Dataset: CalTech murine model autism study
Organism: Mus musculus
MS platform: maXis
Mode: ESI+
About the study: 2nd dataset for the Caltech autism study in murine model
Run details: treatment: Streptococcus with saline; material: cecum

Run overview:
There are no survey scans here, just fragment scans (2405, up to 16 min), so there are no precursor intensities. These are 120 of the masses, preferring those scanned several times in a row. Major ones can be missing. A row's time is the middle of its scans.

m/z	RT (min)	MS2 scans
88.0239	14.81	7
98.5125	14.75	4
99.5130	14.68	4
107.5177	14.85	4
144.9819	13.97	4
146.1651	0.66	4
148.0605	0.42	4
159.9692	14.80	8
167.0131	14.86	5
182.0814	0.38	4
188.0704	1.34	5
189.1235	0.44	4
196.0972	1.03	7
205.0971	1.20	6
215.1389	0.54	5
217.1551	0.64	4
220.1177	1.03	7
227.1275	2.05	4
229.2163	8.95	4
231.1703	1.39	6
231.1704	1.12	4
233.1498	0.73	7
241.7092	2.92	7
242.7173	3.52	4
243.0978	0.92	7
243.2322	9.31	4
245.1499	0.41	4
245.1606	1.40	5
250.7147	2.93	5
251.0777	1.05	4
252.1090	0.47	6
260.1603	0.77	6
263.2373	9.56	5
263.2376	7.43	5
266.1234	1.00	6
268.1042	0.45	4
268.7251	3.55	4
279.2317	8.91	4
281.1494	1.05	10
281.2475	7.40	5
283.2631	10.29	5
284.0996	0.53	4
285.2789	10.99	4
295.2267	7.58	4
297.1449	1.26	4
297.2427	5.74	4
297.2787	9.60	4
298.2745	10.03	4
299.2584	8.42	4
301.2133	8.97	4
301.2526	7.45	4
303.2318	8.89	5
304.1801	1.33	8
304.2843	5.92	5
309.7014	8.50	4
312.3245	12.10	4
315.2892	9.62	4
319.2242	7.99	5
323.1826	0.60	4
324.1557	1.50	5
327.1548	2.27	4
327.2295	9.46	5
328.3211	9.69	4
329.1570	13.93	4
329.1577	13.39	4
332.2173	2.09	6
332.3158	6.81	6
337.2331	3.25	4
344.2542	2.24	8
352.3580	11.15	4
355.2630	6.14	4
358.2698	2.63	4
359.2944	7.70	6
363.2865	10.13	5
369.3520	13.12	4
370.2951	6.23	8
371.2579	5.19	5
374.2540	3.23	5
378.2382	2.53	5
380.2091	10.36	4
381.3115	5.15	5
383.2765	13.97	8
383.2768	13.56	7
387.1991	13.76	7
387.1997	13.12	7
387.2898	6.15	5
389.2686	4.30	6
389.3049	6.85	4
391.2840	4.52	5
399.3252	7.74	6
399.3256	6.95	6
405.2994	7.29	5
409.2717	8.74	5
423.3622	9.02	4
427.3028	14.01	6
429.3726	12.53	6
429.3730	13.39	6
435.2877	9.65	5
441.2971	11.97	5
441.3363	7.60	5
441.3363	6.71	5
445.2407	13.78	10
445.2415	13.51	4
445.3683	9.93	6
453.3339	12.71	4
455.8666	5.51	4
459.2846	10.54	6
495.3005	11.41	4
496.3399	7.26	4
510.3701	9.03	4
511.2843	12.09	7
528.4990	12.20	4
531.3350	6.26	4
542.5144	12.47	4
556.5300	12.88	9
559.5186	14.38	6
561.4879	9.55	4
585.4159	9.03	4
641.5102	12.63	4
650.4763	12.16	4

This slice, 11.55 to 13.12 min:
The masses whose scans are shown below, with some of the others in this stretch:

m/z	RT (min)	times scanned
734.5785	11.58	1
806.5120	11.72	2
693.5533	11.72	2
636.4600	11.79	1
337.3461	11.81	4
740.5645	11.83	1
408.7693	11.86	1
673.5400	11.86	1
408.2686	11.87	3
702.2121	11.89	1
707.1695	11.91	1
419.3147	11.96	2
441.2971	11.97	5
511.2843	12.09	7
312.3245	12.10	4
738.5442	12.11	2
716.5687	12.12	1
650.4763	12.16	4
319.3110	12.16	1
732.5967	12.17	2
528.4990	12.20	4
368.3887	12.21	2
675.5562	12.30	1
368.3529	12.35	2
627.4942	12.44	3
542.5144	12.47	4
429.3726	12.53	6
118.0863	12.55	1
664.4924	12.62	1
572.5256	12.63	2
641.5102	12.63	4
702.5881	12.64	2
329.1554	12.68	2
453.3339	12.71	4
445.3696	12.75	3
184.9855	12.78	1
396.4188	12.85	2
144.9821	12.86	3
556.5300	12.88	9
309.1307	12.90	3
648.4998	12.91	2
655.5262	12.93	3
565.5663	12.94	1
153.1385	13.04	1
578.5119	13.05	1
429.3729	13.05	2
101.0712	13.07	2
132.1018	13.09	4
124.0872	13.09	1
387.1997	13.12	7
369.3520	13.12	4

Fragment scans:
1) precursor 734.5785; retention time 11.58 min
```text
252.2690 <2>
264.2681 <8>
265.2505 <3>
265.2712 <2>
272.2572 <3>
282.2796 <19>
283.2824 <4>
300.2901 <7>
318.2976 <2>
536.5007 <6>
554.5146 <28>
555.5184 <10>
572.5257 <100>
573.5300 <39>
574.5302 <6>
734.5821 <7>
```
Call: Ion C40H80NO10+, likely [M+H]+ of C40H79NO10; structure open. (p = 0.99). Likely class: Sphingolipids.
Assigned peaks:
264.2681: C18H34N+
282.2796: C18H36NO+
300.2901: C18H38NO2+
554.5146: C34H68NO4+
572.5257: C34H70NO5+
734.5821: precursor

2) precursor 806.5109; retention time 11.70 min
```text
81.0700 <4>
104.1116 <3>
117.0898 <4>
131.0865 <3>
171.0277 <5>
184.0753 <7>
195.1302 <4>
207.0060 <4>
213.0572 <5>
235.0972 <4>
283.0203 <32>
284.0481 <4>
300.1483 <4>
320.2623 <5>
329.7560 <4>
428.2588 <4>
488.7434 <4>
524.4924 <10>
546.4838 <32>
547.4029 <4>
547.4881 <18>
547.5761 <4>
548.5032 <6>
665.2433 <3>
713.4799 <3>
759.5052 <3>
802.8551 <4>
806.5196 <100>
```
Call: Fragments with one fitting formula: 81.0700 C6H9+. Formula: undetermined. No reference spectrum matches.

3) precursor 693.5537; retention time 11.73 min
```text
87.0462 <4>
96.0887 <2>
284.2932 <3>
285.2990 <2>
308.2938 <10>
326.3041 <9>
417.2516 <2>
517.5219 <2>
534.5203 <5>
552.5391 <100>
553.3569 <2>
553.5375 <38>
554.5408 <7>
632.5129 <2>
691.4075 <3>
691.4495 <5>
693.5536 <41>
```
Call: Likely the lipid PE-Cer 35:0;O3 (C37H77N2O7P, [M+H]+). (p = 0.89).
Assigned peaks:
308.2938: C20H38NO+
326.3041: C20H40NO2+
693.5536: precursor

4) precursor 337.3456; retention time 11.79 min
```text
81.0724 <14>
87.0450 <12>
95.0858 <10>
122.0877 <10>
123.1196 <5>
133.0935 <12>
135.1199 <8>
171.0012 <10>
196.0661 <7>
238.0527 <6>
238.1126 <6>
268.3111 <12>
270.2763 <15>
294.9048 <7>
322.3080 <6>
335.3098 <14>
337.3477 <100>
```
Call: Best ion formula, uncertain: C23H45O+. This scan alone may not settle the call.

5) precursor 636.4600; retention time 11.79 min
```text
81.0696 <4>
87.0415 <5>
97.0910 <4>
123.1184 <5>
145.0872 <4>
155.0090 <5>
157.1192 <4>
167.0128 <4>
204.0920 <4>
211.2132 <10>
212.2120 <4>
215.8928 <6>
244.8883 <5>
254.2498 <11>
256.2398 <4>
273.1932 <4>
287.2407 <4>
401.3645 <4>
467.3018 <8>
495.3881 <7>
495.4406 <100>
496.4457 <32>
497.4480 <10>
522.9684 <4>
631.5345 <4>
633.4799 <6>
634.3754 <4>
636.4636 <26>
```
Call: Fragments are those of a phosphatidylethanolamine. Mass fits PE 28:0, C33H66NO8P, as [M+H]+. Sum composition; the individual chains are not resolved.
Assigned peaks:
401.3645: C24H49O4+
495.4406: C31H59O4+
636.4636: precursor

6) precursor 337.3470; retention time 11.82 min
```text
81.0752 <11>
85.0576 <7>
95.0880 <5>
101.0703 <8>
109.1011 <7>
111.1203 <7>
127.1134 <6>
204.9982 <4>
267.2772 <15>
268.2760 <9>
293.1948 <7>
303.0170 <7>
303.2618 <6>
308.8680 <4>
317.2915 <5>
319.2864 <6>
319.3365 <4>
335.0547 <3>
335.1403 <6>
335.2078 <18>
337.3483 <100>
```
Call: Best ion formula, uncertain: C23H45O+. This scan alone may not settle the call.

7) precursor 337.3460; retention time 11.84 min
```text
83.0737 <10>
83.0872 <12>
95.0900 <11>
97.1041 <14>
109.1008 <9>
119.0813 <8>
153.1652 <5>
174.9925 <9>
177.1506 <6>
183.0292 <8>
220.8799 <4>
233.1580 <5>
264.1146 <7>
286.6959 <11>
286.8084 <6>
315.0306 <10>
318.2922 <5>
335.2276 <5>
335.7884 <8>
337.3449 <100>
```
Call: Best ion formula, uncertain: C23H45O+. This scan alone may not settle the call.

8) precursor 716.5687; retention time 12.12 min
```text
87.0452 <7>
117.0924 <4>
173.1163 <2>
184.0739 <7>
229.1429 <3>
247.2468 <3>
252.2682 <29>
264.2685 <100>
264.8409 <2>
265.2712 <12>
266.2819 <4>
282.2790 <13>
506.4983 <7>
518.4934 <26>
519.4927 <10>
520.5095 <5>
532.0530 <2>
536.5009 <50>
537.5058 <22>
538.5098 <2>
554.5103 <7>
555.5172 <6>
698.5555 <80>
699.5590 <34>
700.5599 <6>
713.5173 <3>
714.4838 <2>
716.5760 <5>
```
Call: Ion C40H78NO9+, likely [M+H]+ of C40H77NO9; structure open. (p = 0.98). Likely class: Sphingolipids.
Assigned peaks:
252.2682: C17H34N+
264.2685: C18H34N+
282.2790: C18H36NO+
518.4934: C34H64NO2+
519.4927: C38H63+
520.5095: C34H66NO2+
698.5555: C40H76NO8+ (loss of H2O)
716.5760: precursor

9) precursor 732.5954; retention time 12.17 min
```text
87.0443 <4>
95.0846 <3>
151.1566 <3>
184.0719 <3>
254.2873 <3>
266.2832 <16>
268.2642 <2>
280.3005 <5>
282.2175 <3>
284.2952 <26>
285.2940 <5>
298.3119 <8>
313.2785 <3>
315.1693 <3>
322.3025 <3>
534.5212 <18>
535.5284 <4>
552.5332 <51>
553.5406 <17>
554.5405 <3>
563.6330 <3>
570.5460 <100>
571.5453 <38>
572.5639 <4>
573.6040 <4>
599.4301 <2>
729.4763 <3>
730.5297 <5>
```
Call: Ion C41H82NO9+, likely [M+H]+ of C41H81NO9; structure open. (p = 0.96). Likely class: Sphingolipids.
Assigned peaks:
87.0443: C4H7O2+
266.2832: C18H36N+
280.3005: C19H38N+
284.2952: C18H38NO+
298.3119: C19H40NO+
552.5332: C35H70NO3+
570.5460: C35H72NO4+
571.5453: C39H71O2+

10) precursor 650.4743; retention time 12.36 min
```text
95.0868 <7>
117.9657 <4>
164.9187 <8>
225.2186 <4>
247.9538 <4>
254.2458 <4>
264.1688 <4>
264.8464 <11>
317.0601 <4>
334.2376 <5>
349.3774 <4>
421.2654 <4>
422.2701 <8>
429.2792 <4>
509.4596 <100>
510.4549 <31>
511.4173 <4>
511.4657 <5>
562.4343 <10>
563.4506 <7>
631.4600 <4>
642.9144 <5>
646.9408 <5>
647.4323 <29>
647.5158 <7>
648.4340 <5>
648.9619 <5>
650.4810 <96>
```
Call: PE 29:0, C34H68NO8P, [M+H]+; phosphatidylethanolamine by its class-specific fragments.
Assigned peaks:
334.2376: C20H32NO3+
650.4810: precursor

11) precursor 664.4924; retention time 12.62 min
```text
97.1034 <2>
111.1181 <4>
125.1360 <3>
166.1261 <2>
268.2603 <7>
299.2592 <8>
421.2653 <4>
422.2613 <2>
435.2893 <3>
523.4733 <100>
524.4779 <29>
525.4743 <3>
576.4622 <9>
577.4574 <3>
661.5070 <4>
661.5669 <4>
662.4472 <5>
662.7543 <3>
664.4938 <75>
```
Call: Level 3: PE 30:0 | C35H70NO8P | [M+H]+.
Assigned peaks:
299.2592: C18H35O3+
523.4733: C33H63O4+
576.4622: C35H62NO5+
664.4938: precursor

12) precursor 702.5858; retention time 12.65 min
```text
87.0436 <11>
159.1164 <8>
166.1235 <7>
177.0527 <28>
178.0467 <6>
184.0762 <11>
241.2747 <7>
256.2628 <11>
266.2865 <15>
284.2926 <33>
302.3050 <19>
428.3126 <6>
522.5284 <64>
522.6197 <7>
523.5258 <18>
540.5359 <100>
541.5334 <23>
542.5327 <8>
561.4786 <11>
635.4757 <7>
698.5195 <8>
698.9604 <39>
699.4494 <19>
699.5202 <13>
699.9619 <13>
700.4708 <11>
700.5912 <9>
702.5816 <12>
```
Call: Likely the lipid HexCer 34:0;O2 (C40H79NO8, [M+H]+).

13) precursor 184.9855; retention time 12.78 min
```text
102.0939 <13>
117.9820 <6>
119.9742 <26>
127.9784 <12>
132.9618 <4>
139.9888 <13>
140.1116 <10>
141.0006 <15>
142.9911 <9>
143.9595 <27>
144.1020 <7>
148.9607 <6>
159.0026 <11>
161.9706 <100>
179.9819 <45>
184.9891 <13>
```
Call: Likely inorganic or metal-containing ion. (p = 0.80)

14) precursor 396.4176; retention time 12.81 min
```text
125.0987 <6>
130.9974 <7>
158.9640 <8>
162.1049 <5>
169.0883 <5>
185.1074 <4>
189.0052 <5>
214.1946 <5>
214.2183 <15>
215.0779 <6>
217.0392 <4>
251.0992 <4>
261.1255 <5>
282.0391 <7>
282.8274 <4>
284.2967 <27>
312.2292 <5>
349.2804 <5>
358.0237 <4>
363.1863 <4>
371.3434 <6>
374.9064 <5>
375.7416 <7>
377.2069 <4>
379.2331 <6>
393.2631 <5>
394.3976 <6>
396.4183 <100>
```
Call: Best ion formula, uncertain: C26H54NO+. This scan alone may not settle the call.

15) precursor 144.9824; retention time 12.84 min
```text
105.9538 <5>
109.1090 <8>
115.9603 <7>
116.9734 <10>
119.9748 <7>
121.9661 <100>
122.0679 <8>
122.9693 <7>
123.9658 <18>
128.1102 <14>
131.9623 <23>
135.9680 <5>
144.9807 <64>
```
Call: Likely inorganic or metal-containing ion. (p = 0.80)

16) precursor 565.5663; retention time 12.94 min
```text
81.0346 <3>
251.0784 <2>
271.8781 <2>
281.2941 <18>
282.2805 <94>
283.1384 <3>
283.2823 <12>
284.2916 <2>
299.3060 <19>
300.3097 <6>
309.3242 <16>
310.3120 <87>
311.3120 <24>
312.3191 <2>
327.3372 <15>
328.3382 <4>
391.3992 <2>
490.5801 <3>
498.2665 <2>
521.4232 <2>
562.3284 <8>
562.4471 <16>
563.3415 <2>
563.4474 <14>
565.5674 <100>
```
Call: Likely N-[2-(hexadecanoylamino)ethyl]octadecanamide, CCCCCCCCCCCCCCCCCC(=O)NCCNC(=O)CCCCCCCCCCCCCCC or a close isomer (C36H72N2O2, [M+H]+). (p = 0.74). Likely class: Fatty Acyls. This scan alone may not settle the call.
Assigned peaks:
281.2941: C18H37N2+
282.2805: C18H36NO+
299.3060: C18H39N2O+
310.3120: C20H40NO+
327.3372: C20H43N2O+
565.5674: precursor

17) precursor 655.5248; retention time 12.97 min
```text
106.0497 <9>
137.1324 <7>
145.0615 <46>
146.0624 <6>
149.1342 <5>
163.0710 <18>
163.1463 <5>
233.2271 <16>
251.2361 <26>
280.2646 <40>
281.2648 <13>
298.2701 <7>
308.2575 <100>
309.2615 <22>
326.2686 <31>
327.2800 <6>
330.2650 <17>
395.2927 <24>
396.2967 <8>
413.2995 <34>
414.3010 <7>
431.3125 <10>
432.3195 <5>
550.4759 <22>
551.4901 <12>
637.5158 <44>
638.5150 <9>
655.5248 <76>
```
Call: Ion C37H71N2O7+, likely [M+H]+ of C37H70N2O7; structure open. (p = 0.97). Likely class: Carboxylic acids and derivatives.
Ranked candidates for C37H70N2O7 [M+H]+:
0.49 CC(C)CCCCCCCCCCCC(=O)OC(CCCCCCCCCCCC(C)C)CC(=O)NCC(=O)NC(CO)C(=O)O
0.05 NAGlySer 15:0/17:0, CCCCCCCCCCCCCCC(=O)OC(CCCCCCCC)CCCCCCCC(=O)NCC(=O)NC(CO)C(=O)O
0.46 something else
Assigned peaks:
106.0497: C3H8NO3+
137.1324: C10H17+
145.0615: C5H9N2O3+
163.0710: C5H11N2O4+
233.2271: C17H29+
251.2361: C17H31O+
280.2646: C18H34NO+
308.2575: C19H34NO2+
326.2686: C19H36NO3+
327.2800: C22H35N2+
330.2650: C18H36NO4+
395.2927: C22H39N2O4+
413.2995: C22H41N2O5+
431.3125: C22H43N2O6+
637.5158: C37H69N2O6+ (loss of H2O)
655.5248: precursor

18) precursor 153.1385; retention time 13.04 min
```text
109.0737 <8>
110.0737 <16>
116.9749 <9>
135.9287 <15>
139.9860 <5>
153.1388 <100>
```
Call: Best ion formula, uncertain: C9H17N2+.

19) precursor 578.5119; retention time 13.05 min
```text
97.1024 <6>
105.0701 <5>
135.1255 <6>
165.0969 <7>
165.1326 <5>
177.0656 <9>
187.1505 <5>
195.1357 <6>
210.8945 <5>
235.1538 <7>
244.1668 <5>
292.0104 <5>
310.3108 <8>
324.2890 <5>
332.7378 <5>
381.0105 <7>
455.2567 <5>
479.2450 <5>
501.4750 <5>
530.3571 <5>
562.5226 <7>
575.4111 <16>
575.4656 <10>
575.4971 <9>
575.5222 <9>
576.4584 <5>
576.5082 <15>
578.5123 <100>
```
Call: The ion is C34H69NNaO4+. This ion alone may not settle the call.

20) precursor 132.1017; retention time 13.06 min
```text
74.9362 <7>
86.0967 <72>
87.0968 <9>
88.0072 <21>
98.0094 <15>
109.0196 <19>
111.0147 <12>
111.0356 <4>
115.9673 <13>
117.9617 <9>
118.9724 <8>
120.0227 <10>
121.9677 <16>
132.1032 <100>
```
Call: The ion is C6H14NO2+. This scan alone may not settle the call.

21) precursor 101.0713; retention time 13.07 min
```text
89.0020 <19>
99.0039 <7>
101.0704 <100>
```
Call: Ion C4H9N2O+, likely [M+H]+ of C4H8N2O; structure open.

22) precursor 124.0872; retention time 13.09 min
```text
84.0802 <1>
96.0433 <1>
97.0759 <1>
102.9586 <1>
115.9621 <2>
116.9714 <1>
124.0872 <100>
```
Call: Best ion formula, uncertain: C6H10N3+. This scan alone may not settle the call.

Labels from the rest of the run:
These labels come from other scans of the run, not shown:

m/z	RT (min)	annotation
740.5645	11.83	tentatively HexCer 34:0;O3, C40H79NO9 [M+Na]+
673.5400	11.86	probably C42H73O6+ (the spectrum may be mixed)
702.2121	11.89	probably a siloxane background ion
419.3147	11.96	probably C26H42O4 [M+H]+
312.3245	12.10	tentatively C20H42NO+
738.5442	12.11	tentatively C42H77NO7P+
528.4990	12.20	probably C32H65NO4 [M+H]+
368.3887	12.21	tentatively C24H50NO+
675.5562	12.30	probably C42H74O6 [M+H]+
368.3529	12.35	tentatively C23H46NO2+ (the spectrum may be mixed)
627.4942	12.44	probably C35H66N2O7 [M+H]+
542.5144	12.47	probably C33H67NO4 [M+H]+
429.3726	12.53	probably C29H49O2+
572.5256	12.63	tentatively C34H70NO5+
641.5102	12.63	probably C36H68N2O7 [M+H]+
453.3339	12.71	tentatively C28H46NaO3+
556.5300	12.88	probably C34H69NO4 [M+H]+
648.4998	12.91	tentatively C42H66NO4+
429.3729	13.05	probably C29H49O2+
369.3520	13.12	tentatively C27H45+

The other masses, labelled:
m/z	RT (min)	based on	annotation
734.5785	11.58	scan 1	probably C40H79NO10 [M+H]+
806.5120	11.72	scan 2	unknown
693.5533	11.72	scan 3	likely PE-Cer 35:0;O3, C37H77N2O7P [M+H]+
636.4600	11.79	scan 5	PE 28:0, C33H66NO8P [M+H]+
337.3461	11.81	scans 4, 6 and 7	tentatively C23H45O+
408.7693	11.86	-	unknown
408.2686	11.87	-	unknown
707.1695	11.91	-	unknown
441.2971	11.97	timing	probably [M+Na]+ of the molecule that gives 419.3147 (C26H42O4)
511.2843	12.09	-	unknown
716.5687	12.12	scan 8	probably C40H77NO9 [M+H]+
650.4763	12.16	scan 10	PE 29:0, C34H68NO8P [M+H]+
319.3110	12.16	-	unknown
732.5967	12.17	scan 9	probably C41H81NO9 [M+H]+
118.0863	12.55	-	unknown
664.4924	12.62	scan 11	PE 30:0, C35H70NO8P [M+H]+
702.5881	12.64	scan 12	likely HexCer 34:0;O2, C40H79NO8 [M+H]+
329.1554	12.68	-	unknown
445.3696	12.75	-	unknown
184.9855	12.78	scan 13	probably an inorganic or metal-containing ion
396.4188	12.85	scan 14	tentatively C26H54NO+
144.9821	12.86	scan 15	probably an inorganic or metal-containing ion
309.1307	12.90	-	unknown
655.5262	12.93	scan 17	probably C37H70N2O7 [M+H]+
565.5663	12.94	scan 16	likely N-[2-(hexadecanoylamino)ethyl]octadecanamide or an isomer, C36H72N2O2 [M+H]+, usually a lab contaminant
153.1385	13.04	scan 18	tentatively C9H17N2+
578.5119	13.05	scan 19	probably C34H69NNaO4+
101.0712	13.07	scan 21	probably C4H8N2O [M+H]+
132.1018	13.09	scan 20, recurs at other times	probably C6H14NO2+ (perhaps background, or a peak's tail)
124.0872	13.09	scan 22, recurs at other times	tentatively C6H10N3+ (perhaps background, or a peak's tail)
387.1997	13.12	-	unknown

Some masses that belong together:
- At 11.96 min, 2 masses probably come from one molecule, C26H42O4: 419.3147 [M+H]+ and 441.2971 [M+Na]+.